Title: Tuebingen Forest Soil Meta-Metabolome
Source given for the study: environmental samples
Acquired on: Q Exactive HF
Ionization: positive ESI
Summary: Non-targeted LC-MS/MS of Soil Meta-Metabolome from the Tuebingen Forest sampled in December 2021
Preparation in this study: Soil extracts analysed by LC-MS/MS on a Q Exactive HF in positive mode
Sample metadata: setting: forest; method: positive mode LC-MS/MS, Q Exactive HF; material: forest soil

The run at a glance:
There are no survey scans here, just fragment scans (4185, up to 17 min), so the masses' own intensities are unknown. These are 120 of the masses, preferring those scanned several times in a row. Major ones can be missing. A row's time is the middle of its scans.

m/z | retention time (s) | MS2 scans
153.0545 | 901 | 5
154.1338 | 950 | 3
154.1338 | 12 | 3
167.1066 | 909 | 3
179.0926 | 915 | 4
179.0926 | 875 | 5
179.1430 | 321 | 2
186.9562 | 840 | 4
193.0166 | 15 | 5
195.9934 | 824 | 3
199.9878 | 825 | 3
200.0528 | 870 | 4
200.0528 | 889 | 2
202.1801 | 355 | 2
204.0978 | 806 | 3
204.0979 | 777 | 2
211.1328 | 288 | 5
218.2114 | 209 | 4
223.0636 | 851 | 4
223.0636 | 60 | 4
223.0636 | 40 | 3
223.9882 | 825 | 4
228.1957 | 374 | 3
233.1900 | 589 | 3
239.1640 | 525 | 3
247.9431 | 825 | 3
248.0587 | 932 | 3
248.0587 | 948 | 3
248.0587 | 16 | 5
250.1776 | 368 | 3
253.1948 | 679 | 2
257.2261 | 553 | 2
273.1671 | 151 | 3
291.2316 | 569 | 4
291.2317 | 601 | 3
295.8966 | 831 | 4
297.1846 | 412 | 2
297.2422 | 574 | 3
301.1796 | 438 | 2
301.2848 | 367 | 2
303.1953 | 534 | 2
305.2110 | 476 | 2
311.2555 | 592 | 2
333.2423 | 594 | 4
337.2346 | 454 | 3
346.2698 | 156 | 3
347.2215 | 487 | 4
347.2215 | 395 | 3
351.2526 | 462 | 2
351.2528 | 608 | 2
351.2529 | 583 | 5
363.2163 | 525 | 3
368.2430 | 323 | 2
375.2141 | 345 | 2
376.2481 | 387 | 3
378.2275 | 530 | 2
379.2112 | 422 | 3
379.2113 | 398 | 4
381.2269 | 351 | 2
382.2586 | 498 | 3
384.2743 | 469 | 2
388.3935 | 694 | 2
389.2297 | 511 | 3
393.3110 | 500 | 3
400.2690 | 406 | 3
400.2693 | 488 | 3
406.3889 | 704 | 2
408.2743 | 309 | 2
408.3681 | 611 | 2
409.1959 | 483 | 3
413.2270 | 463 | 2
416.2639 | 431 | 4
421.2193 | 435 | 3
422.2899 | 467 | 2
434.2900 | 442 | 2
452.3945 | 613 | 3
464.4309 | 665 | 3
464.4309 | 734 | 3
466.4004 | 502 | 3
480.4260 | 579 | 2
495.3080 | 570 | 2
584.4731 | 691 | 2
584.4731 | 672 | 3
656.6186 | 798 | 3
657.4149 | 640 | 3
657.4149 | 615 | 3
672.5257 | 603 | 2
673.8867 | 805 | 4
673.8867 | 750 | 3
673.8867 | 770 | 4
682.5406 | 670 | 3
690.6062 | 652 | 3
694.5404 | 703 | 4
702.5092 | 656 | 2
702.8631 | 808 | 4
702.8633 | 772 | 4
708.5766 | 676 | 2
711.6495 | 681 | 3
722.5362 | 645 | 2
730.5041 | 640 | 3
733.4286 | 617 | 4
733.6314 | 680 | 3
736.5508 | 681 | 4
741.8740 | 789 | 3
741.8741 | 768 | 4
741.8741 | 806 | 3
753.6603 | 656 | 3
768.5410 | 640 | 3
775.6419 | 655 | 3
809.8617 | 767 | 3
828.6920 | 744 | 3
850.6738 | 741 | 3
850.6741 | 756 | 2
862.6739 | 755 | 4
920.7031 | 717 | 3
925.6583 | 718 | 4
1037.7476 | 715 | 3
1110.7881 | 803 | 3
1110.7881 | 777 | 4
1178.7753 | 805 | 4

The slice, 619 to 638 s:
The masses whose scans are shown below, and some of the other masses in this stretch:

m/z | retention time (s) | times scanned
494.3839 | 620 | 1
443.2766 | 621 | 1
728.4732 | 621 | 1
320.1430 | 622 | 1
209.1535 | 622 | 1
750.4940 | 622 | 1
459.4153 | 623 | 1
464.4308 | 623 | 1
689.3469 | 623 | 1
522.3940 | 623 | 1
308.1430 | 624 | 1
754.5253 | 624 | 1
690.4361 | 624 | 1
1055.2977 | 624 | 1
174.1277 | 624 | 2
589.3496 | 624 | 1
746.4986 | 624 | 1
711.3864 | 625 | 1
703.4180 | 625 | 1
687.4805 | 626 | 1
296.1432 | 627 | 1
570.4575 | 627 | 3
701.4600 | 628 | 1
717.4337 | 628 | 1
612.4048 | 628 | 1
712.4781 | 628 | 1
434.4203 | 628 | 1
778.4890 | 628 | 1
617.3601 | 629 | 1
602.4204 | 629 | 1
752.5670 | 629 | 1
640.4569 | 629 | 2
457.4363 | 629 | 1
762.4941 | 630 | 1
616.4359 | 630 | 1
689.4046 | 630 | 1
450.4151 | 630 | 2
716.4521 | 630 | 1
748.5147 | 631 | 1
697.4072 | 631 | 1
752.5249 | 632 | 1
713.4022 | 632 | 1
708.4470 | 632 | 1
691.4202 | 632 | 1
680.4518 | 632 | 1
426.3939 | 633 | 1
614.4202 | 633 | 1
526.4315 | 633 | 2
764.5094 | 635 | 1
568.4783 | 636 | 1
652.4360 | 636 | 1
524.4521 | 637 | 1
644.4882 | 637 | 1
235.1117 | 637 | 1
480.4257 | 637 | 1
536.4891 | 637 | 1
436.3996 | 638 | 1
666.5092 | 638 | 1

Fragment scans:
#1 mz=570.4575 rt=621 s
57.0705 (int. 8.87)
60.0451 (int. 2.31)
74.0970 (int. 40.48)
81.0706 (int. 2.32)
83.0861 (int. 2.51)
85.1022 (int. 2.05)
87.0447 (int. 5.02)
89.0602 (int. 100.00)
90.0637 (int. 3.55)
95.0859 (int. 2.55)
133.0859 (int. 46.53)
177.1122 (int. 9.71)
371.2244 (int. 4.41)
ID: Tentative composition C29H64NO9+. Likely class: Organooxygen compounds.
Assigned peaks: 57.0705 C4H9+ | 87.0447 C4H7O2+ | 89.0602 C4H9O2+ | 177.1122 C8H17O4+

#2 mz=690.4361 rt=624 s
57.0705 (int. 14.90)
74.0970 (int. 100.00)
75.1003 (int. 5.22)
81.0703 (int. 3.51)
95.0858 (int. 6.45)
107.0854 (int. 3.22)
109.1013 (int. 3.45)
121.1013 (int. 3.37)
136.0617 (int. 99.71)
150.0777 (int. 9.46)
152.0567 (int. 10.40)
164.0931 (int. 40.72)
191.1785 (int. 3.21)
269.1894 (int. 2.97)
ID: Small ions: 164.0931 C7H10N5+, 150.0777 C6H8N5+, 136.0617 C5H6N5+, 95.0858 C7H11+. Possible markers: 136.0617 (protonated adenine).

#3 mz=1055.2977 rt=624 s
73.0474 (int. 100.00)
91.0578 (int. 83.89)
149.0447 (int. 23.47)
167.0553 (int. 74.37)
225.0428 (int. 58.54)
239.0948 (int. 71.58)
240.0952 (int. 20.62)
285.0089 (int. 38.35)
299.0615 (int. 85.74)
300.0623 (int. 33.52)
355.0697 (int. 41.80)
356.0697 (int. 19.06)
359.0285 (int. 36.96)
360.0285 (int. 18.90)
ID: Likely siloxane background ion.

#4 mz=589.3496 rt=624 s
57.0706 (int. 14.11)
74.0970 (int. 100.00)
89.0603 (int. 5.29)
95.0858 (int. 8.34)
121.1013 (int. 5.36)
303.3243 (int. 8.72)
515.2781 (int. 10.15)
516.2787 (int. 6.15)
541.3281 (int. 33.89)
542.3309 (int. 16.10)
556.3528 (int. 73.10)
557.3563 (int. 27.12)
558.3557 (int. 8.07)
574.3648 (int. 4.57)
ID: Small ions: 95.0858 C7H11+.

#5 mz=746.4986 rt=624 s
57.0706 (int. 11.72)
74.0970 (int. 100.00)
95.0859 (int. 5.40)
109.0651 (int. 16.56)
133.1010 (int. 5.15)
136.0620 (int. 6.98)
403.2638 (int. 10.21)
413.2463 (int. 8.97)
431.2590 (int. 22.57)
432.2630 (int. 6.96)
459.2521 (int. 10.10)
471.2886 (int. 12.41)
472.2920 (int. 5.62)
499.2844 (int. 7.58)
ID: Small ions: 136.0620 C5H6N5+, 109.0651 C7H9O+, 95.0859 C7H11+.

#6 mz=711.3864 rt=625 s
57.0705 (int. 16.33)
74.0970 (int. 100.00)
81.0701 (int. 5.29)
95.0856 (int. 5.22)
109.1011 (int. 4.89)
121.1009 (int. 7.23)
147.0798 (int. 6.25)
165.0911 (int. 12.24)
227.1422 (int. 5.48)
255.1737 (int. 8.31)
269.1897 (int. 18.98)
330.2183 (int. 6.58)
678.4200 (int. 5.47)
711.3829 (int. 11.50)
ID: Small ions: 95.0856 C7H11+, 81.0701 C6H9+, 74.0970 C4H12N+.

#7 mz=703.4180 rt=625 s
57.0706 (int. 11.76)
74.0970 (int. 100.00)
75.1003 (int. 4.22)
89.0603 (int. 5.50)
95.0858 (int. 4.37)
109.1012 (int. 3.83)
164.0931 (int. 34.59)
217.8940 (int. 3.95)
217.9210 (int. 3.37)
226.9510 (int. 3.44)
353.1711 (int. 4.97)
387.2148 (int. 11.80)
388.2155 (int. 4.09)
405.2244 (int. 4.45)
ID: Small ions: 164.0931 C7H10N5+, 74.0970 C4H12N+.

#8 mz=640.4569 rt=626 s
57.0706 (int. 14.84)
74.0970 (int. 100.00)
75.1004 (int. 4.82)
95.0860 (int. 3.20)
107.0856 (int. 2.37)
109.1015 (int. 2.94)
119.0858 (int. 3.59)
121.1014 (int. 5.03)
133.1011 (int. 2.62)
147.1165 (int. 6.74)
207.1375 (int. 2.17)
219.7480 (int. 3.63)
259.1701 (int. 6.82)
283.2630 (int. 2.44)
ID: Small ions: 147.1165 C11H15+.

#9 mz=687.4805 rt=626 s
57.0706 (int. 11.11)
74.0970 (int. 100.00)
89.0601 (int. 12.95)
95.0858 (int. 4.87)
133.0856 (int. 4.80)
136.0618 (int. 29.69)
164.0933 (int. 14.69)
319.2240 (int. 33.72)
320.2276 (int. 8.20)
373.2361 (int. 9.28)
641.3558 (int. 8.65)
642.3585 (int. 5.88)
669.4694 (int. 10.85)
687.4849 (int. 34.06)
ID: Small ions: 164.0933 C7H10N5+, 136.0618 C5H6N5+, 89.0601 C4H9O2+. Possible markers: 136.0618 (protonated adenine).

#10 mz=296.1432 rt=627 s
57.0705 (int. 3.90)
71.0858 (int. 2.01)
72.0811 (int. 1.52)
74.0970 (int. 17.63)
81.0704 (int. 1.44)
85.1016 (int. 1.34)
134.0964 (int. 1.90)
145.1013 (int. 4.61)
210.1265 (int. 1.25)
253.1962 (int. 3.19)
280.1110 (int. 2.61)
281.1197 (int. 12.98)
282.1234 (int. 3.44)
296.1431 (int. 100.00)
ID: Small ions: 145.1013 C11H13+, 134.0964 C9H12N+, 85.1016 C6H13+, 81.0704 C6H9+, 72.0811 C4H10N+, 71.0858 C5H11+.

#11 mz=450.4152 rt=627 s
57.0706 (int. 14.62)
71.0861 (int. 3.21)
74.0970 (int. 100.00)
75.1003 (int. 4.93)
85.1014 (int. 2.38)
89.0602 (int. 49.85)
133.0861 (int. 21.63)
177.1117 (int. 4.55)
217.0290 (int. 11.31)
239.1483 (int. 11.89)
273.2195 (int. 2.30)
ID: Tentative composition C25H56NO5+.
Assigned peaks: 57.0706 C4H9+

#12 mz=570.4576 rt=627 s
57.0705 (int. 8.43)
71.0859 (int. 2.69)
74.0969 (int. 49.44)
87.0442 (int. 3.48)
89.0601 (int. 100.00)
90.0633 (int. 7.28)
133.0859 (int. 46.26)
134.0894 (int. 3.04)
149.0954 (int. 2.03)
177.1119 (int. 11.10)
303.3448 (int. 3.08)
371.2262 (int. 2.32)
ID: Tentative composition C29H64NO9+. Likely class: Organooxygen compounds.
Assigned peaks: 57.0705 C4H9+ | 89.0601 C4H9O2+ | 177.1119 C8H17O4+

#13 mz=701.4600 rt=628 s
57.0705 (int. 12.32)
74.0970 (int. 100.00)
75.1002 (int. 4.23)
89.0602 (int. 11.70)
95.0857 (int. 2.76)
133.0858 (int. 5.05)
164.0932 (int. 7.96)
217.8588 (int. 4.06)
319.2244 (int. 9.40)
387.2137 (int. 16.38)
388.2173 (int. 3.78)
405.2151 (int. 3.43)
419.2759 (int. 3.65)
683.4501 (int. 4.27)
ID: Small ions: 164.0932 C7H10N5+, 89.0602 C4H9O2+.

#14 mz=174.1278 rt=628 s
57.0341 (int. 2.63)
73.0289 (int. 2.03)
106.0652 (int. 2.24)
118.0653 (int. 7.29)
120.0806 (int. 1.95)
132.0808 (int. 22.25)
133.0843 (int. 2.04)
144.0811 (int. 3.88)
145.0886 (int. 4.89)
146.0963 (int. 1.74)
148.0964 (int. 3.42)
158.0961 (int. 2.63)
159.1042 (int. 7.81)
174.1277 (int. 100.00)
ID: Likely 2,2,4-Trimethyl-1,2-dihydroquinoline, CC1=CC(C)(C)Nc2ccccc21 (C12H15N, [M+H]+). Likely class: Quinolines and derivatives.
Candidates for C12H15N [M+H]+, with the chance of each: 0.84 2,2,4-Trimethyl-1,2-dihydroquinoline, CC1=CC(C)(C)Nc2ccccc21 | 0.16 not listed
Assigned peaks: 106.0652 C7H8N+ loss of C5H8 | 118.0653 C8H8N+ loss of C4H8 | 120.0806 C8H10N+ loss of C4H6 | 132.0808 C9H10N+ loss of C3H6 | 144.0811 C10H10N+ loss of C2H6 | 145.0886 C10H11N+• | 146.0963 C10H12N+ loss of C2H4 | 158.0961 C11H12N+ loss of CH4 | 159.1042 C11H13N+• | 174.1277 C12H16N+ (precursor)

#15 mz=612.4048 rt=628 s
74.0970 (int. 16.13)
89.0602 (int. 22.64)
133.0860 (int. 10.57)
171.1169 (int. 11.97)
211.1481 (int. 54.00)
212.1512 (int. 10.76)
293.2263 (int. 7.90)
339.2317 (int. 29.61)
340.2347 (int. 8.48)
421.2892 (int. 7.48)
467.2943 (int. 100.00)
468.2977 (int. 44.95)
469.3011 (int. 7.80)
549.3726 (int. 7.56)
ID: Small ions: 171.1169 C13H15+, 89.0602 C4H9O2+. Possible markers: 89.0602 (polyethylene glycol unit).

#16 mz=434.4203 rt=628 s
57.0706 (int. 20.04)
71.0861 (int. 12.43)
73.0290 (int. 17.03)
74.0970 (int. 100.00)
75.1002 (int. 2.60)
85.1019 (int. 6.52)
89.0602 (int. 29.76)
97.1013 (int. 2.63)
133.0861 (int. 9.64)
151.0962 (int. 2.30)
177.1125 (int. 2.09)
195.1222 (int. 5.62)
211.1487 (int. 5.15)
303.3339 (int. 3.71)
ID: Small ions: 89.0602 C4H9O2+, 74.0970 C4H12N+. Possible markers: 89.0602 (polyethylene glycol unit).

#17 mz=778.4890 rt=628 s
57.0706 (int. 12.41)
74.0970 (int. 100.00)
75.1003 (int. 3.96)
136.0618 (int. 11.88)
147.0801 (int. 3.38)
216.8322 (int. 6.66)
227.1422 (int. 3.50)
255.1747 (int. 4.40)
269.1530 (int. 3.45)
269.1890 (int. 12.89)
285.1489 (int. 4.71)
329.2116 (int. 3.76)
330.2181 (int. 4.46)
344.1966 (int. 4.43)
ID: Composition C46H68NO9+; not identified further. Likely class: Prenol lipids. A better scan would help confirm this.
Assigned peaks: 57.0706 C4H9+ | 74.0970 C4H12N+ | 255.1747 C18H23O+ | 285.1489 C18H21O3+

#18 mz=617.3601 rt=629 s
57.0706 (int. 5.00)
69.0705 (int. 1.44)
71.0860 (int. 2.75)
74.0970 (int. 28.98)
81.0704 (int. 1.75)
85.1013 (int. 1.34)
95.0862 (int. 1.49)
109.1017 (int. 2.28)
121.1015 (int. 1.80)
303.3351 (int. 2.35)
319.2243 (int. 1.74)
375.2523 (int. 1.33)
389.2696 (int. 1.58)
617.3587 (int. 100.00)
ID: Small ions: 109.1017 C8H13+, 81.0704 C6H9+, 71.0860 C5H11+.

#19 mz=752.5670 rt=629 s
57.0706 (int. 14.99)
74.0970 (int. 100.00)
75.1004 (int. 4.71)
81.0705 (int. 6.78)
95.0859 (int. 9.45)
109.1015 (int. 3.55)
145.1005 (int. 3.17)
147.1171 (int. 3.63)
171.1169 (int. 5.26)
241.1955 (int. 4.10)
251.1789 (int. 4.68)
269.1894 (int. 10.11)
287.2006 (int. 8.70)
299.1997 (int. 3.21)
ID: Small ions: 171.1169 C13H15+, 95.0859 C7H11+.

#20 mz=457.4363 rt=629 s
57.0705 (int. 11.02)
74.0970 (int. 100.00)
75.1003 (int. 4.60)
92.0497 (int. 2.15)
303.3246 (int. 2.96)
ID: Tentative composition C27H57N2O3+. A better scan would help confirm this.
Assigned peaks: 57.0705 C4H9+ | 74.0970 C4H12N+

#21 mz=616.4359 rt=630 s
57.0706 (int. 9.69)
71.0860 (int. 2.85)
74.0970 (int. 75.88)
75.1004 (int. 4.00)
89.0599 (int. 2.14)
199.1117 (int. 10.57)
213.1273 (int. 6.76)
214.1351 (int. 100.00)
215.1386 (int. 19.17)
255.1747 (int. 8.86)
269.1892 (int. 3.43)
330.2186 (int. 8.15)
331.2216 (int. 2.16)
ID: Tentative composition C40H58NO4+. Another ion of the same compound would help confirm this.
Assigned peaks: 57.0706 C4H9+ | 74.0970 C4H12N+ | 199.1117 C14H15O+ | 213.1273 C15H17O+ | 214.1351 C15H18O+• | 255.1747 C18H23O+

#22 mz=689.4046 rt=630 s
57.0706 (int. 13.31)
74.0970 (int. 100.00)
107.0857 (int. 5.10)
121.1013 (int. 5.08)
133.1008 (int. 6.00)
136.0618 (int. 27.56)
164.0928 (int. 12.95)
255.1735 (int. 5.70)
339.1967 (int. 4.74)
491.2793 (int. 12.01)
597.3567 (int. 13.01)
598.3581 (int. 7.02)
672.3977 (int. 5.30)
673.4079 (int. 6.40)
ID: Small ions: 164.0928 C7H10N5+, 136.0618 C5H6N5+, 107.0857 C8H11+. Possible markers: 136.0618 (protonated adenine).

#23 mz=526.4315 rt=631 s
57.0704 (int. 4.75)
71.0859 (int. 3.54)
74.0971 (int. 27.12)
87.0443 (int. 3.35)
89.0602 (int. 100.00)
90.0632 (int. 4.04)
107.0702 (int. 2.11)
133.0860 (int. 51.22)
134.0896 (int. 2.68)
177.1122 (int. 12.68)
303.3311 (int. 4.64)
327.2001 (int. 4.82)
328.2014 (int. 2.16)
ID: Tentative composition C27H60NO8+. Likely class: Organooxygen compounds.
Assigned peaks: 57.0704 C4H9+

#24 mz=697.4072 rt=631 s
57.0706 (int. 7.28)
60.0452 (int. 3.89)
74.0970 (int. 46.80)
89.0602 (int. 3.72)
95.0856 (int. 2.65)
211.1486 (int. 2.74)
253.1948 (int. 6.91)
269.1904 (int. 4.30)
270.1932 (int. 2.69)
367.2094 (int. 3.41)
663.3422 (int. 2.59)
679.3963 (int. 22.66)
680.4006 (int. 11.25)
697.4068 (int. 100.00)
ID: Small ions: 95.0856 C7H11+, 89.0602 C4H9O2+.

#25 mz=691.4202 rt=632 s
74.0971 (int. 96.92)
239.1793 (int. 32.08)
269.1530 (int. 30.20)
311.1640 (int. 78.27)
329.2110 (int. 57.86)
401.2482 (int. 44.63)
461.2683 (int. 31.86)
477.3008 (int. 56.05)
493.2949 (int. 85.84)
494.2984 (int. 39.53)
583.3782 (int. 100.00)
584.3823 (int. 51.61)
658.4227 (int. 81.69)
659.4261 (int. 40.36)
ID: No confident match or formula.

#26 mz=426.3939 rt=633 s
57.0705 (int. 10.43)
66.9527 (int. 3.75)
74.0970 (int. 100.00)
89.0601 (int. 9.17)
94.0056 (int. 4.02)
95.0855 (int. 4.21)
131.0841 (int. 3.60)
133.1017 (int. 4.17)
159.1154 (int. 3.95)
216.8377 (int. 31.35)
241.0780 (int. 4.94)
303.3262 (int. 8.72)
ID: Tentative composition C26H52NO3+.
Assigned peaks: 57.0705 C4H9+ | 74.0970 C4H12N+ | 95.0855 C7H11+

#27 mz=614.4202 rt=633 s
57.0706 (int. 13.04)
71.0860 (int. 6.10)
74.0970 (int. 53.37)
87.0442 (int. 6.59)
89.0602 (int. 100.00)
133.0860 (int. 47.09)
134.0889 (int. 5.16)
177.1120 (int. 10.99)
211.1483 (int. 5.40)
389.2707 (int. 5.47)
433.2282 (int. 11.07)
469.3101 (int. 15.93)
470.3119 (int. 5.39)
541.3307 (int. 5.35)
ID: Small ions: 89.0602 C4H9O2+, 87.0442 C4H7O2+, 71.0860 C5H11+. Possible markers: 89.0602 (polyethylene glycol unit).

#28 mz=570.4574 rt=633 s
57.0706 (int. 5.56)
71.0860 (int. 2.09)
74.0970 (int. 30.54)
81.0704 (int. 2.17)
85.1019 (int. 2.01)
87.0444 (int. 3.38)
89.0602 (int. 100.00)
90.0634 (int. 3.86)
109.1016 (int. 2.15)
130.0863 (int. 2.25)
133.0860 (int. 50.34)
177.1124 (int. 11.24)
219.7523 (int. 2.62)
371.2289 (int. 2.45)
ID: Tentative composition C29H64NO9+. Likely class: Organooxygen compounds.
Assigned peaks: 57.0706 C4H9+ | 89.0602 C4H9O2+ | 177.1124 C8H17O4+

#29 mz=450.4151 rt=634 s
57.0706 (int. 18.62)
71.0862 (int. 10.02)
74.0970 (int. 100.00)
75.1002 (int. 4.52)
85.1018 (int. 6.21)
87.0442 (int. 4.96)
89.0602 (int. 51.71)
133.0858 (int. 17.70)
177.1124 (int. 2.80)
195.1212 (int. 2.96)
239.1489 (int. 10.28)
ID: Tentative composition C25H56NO5+.
Assigned peaks: 57.0706 C4H9+ | 71.0862 C5H11+ | 85.1018 C6H13+ | 87.0442 C4H7O2+

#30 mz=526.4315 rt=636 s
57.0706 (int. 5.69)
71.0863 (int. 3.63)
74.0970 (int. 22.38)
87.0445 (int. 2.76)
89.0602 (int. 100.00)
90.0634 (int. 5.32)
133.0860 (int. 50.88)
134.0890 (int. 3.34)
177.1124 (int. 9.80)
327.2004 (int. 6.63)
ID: Tentative composition C27H60NO8+. Likely class: Organooxygen compounds.
Assigned peaks: 57.0706 C4H9+

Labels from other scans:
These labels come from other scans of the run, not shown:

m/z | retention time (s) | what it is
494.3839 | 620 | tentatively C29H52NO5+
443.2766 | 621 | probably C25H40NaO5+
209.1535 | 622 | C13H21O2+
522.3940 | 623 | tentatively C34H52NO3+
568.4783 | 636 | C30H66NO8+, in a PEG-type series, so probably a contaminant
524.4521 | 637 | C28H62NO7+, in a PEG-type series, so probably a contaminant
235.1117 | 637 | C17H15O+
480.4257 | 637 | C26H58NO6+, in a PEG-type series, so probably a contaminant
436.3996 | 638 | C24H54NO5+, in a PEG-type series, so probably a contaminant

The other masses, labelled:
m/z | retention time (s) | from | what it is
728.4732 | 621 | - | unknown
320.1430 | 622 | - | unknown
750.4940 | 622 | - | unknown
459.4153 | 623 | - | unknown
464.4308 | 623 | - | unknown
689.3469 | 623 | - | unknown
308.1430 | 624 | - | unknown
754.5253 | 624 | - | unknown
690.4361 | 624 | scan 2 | unknown
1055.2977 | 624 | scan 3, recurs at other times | probably a siloxane background ion (perhaps background, or a peak's tail)
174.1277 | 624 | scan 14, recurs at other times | likely 2,2,4-Trimethyl-1,2-dihydroquinoline, C12H15N [M+H]+, usually a lab contaminant (perhaps background, or a peak's tail)
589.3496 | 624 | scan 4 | unknown
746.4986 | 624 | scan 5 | unknown
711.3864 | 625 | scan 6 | unknown
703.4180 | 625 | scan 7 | unknown
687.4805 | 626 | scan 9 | unknown
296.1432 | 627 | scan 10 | unknown
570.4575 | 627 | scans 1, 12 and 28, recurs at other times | tentatively C29H64NO9+ (perhaps background, or a peak's tail)
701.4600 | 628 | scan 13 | unknown
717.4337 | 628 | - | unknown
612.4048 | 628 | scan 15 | unknown
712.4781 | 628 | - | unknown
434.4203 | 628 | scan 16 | unknown
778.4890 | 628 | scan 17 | probably C46H68NO9+
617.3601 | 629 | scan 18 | unknown
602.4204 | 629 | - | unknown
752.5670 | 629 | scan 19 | unknown
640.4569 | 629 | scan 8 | unknown
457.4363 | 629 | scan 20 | tentatively C27H57N2O3+
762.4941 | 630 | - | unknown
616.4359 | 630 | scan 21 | tentatively C40H58NO4+
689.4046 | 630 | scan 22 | unknown
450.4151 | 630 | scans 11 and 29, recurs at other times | tentatively C25H56NO5+ (perhaps background, or a peak's tail)
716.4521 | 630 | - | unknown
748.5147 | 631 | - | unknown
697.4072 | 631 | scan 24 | unknown
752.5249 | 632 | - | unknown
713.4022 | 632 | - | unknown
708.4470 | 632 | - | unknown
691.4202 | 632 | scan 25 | unknown
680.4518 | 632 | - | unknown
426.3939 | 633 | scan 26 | tentatively C26H52NO3+
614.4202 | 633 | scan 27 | unknown
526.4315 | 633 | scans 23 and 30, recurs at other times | tentatively C27H60NO8+ (perhaps background, or a peak's tail)
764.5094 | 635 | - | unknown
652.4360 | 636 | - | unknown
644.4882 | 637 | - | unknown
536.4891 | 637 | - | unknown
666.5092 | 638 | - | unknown